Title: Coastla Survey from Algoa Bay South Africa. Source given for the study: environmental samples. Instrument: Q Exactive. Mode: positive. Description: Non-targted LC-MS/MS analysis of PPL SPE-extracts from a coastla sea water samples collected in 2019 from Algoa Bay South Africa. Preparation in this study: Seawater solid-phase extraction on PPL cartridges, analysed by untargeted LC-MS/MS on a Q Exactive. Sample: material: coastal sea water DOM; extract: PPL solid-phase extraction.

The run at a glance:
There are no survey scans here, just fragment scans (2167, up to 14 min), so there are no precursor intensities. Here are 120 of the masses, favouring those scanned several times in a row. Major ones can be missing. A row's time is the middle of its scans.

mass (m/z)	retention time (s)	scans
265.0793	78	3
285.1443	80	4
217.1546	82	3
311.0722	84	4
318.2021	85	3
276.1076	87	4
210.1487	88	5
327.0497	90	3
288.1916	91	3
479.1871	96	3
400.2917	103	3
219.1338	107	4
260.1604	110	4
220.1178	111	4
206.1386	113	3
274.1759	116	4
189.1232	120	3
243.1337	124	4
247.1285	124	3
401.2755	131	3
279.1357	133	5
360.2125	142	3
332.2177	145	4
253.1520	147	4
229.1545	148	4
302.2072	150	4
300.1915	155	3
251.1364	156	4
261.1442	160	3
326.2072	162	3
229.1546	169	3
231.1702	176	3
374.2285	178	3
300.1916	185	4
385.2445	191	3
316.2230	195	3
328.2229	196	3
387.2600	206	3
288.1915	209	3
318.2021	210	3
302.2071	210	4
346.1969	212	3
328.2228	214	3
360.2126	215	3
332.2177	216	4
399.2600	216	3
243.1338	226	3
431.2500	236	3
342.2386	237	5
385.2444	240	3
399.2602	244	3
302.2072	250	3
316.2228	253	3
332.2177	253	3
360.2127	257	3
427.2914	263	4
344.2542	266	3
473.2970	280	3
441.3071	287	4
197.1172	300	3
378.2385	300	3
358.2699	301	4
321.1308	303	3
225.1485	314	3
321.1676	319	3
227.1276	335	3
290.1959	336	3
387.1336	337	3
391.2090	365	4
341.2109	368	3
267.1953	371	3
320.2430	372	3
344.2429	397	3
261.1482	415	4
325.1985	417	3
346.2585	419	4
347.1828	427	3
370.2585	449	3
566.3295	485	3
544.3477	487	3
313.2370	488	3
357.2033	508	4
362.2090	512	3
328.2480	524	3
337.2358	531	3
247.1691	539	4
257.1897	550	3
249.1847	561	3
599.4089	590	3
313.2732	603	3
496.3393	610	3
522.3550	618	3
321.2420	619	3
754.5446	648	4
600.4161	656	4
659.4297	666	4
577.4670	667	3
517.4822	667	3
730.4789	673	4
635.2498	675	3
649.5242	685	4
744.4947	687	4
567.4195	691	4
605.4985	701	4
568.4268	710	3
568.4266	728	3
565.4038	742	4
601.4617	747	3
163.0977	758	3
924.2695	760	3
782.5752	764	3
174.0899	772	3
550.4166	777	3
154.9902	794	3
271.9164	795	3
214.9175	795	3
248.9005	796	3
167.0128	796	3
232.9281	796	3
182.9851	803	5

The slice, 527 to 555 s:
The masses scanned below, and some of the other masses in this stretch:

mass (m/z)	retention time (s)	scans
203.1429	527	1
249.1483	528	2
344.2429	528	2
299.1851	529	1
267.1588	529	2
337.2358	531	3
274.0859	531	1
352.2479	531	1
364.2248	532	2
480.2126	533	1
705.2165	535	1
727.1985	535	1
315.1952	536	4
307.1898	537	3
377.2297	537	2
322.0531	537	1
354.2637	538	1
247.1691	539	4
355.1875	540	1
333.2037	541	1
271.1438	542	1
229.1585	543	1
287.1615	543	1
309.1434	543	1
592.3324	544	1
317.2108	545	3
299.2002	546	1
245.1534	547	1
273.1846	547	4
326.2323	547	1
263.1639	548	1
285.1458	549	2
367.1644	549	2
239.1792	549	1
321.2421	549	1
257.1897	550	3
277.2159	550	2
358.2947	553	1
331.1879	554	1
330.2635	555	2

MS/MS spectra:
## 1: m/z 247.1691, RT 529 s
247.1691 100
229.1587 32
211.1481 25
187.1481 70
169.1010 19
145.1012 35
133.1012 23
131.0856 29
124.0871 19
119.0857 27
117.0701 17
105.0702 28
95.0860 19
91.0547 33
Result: The ion is C16H23O2+.

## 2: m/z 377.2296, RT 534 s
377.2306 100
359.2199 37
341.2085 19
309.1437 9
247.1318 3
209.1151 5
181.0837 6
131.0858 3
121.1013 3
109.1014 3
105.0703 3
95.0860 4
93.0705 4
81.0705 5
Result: Likely formula C20H34O5 ([M+Na]+, ion C20H34NaO5+).
Candidates for C20H34O5 [M+Na]+, with the chance of each: dinoprost, CCCCCC(O)C=CC1C(O)CC(O)C1CC=CCCCC(=O)O: 34%; Prostaglandin H1, CCCCCC(O)C=CC1C2CC(OO2)C1CCCCCCC(=O)O: 4%; CCC=CCC1C(O)CC(O)C1C=CC(O)CCCCCCC(=O)O (in silico): 3%; other: 59%

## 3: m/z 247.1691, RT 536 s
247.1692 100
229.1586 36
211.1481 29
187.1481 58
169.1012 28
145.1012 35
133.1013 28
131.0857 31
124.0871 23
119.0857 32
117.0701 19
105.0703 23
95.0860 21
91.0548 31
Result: The ion is C16H23O2+.

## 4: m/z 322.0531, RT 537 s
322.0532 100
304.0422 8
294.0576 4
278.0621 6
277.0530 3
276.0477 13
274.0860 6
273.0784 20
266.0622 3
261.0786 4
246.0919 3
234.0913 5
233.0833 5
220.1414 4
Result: Likely formula C18H11NO3S ([M+H]+, ion C18H12NO3S+).

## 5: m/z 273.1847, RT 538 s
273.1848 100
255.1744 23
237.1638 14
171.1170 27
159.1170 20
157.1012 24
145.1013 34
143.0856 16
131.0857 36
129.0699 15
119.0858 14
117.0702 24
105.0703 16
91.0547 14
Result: The ion is C18H25O2+.

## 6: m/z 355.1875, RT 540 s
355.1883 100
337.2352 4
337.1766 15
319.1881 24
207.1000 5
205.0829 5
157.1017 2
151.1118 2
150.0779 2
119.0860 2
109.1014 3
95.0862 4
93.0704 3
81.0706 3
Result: Likely formula C20H28O4 ([M+Na]+, ion C20H28NaO4+).

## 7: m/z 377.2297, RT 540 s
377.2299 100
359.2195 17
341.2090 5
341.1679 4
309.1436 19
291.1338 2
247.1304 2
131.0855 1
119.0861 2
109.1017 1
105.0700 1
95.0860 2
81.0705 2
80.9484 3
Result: Ion formula probably C20H34NaO5+.

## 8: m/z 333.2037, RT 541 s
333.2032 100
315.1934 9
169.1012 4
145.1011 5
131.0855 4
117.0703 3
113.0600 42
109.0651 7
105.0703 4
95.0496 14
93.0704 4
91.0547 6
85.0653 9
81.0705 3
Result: The ion is C18H30NaO4+. Another ion of the same compound would help confirm this.

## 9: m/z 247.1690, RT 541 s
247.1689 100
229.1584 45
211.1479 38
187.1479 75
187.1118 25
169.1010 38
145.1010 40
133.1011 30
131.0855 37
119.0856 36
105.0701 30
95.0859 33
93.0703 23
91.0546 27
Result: The ion is C16H23O2+.

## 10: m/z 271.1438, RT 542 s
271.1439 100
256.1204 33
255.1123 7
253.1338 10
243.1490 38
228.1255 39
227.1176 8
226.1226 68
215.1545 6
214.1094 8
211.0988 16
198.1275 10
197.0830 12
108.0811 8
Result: Likely formula C16H18N2O2 ([M+H]+, ion C16H19N2O2+).

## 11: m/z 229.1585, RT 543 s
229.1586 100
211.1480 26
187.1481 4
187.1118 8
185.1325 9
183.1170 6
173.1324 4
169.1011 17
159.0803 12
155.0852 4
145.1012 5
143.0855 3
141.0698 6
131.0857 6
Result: The ion is C16H21O+.

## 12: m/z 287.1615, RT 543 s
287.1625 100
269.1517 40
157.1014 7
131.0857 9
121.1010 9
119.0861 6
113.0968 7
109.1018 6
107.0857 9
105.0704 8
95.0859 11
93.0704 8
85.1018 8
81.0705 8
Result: Ion formula probably C16H24NaO3+.

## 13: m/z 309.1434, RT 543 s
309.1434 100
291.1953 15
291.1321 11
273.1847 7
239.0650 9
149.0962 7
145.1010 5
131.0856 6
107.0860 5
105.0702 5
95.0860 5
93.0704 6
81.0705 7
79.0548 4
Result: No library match. No confident formula. Low-mass fragments fit 149.0962 C10H13O+, 145.1010 C11H13+, 131.0856 C10H11+, 93.0704 C7H9+, 81.0705 C6H9+.

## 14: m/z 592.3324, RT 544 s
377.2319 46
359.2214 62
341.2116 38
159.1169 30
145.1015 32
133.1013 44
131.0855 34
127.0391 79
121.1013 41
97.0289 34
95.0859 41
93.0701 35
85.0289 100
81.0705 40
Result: Likely formula C28H46O12 ([M+NH4]+, ion C28H50NO12+).

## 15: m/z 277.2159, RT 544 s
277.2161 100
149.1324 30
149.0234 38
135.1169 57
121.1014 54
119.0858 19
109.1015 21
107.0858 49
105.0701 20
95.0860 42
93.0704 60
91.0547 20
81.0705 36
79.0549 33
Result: The ion is C18H29O2+.

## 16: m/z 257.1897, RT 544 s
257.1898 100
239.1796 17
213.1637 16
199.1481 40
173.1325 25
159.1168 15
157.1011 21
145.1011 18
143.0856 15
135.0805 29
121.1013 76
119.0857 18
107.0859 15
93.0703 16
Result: The ion is C18H25O+. Class: Prenol lipids.

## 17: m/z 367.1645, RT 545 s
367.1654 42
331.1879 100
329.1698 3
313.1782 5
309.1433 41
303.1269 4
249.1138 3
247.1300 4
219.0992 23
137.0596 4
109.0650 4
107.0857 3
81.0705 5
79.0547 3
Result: Ion formula probably C18H29ClNaO4+.

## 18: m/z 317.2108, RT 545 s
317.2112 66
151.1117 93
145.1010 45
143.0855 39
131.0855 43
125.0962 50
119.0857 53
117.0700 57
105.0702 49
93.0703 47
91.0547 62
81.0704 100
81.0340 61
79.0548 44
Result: The ion is C20H29O3+.

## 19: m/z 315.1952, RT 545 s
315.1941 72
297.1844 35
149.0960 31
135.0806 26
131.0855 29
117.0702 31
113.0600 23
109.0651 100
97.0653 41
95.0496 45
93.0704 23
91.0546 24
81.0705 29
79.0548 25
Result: The ion is C20H27O3+.

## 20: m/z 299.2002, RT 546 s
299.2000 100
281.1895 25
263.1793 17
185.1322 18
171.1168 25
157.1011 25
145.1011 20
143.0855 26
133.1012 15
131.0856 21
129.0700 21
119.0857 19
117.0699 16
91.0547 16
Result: The ion is C20H27O2+.

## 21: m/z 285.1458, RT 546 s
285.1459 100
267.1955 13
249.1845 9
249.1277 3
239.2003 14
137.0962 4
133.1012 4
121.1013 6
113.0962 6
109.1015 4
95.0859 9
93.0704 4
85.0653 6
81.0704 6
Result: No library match. No confident formula. Low-mass fragments fit 133.1012 C10H13+, 113.0962 C7H13O+, 95.0859 C7H11+, 85.0653 C5H9O+, 81.0704 C6H9+.

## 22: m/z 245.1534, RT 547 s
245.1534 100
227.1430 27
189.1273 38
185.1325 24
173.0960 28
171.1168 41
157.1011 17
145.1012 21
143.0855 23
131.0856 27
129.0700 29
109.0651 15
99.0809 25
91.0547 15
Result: The ion is C16H21O2+.

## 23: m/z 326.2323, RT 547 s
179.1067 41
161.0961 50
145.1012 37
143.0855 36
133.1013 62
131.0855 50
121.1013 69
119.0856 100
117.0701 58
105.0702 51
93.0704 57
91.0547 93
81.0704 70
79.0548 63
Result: The ion is C18H32NO4+.

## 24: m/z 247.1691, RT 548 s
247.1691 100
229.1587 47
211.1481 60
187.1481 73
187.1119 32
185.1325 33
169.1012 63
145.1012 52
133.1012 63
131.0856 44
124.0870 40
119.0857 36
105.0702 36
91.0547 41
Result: The ion is C16H23O2+.

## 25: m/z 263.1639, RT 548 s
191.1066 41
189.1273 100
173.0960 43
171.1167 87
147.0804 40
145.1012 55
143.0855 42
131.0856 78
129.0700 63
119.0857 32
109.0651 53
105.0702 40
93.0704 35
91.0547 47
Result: The ion is C16H23O3+.
Candidates for C16H24O4 [M+H-H2O]+, with the chance of each: CCC(=O)C=CC1CCC(O)C1CC=CCCC(=O)O: 10%; other: 90%

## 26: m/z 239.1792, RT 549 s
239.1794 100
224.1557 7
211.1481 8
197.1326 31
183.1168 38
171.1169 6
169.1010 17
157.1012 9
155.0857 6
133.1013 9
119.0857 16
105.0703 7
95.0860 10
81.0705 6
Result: Ion formula probably C18H23+.

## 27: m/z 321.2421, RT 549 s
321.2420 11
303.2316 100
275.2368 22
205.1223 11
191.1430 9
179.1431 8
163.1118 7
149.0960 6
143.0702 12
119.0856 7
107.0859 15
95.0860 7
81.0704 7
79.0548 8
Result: [M+H]+ of C20H32O3; a weak lead is 12,15-Epoxy-13,14-dimethyloctadeca-12,14,16-trienoic acid, CC=Cc1oc(CCCCCCCCCCC(=O)O)c(C)c1C or something close to it.

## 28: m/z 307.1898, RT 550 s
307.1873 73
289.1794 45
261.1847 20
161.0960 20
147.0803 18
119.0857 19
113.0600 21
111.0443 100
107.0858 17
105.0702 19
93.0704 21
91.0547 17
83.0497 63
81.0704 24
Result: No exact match. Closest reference: FA 18:2;O3 ([M+H-2H2O]+ 293.2111), shifted by +13.9793 (+O -H2). That gives C18H27O4+. The scaffold is a hypothesis.

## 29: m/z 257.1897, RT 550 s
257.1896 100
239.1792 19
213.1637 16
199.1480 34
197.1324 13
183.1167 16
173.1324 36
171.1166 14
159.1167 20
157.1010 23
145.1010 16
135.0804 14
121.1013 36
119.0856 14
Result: The ion is C18H25O+. Class: Prenol lipids.

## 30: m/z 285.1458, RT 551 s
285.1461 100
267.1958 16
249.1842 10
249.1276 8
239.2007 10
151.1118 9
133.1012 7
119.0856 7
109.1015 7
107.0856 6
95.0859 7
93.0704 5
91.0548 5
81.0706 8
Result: The ion is C16H22NaO3+. Another ion of the same compound would help confirm this.

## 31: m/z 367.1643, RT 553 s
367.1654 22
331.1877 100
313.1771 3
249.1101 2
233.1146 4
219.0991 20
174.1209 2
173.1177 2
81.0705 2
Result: Likely formula C18H29ClO4 ([M+Na]+, ion C18H29ClNaO4+).

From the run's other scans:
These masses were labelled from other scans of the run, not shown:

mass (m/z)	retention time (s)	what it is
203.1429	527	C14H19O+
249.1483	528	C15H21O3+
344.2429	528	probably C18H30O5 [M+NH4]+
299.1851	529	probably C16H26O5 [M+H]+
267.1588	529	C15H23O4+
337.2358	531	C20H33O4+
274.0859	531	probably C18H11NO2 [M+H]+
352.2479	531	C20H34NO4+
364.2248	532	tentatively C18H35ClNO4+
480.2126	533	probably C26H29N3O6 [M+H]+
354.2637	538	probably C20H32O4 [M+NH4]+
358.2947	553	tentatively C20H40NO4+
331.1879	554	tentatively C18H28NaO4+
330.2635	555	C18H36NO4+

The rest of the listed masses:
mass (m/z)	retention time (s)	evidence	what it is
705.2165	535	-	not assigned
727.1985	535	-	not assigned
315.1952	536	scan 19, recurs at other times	C20H27O3+ (perhaps background, or a peak's tail)
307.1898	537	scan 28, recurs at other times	C18H27O4+ (perhaps background, or a peak's tail)
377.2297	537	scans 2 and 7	probably C20H34O5 [M+Na]+
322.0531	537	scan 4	probably C18H11NO3S [M+H]+
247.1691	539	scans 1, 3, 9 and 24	C16H23O2+
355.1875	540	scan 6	probably C20H28O4 [M+Na]+
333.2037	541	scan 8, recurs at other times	probably C18H30NaO4+ (perhaps background, or a peak's tail)
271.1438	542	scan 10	probably C16H18N2O2 [M+H]+
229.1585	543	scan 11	C16H21O+
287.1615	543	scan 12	tentatively C16H24NaO3+
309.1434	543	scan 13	not assigned
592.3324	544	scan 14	probably C28H46O12 [M+NH4]+
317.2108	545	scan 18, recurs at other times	C20H29O3+ (perhaps background, or a peak's tail)
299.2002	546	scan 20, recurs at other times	C20H27O2+ (perhaps background, or a peak's tail)
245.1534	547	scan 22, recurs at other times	C16H21O2+ (perhaps background, or a peak's tail)
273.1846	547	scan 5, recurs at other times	C18H25O2+ (perhaps background, or a peak's tail)
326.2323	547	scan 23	C18H32NO4+
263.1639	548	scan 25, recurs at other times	C16H23O3+ (perhaps background, or a peak's tail)
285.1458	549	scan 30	probably C16H22NaO3+
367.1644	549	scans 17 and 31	probably C18H29ClO4 [M+Na]+
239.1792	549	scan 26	tentatively C18H23+
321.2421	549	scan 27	tentatively 12,15-Epoxy-13,14-dimethyloctadeca-12,14,16-trienoic acid or an isomer, C20H32O3 [M+H]+
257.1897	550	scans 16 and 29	C18H25O+
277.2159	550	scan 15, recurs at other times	C18H29O2+ (perhaps background, or a peak's tail)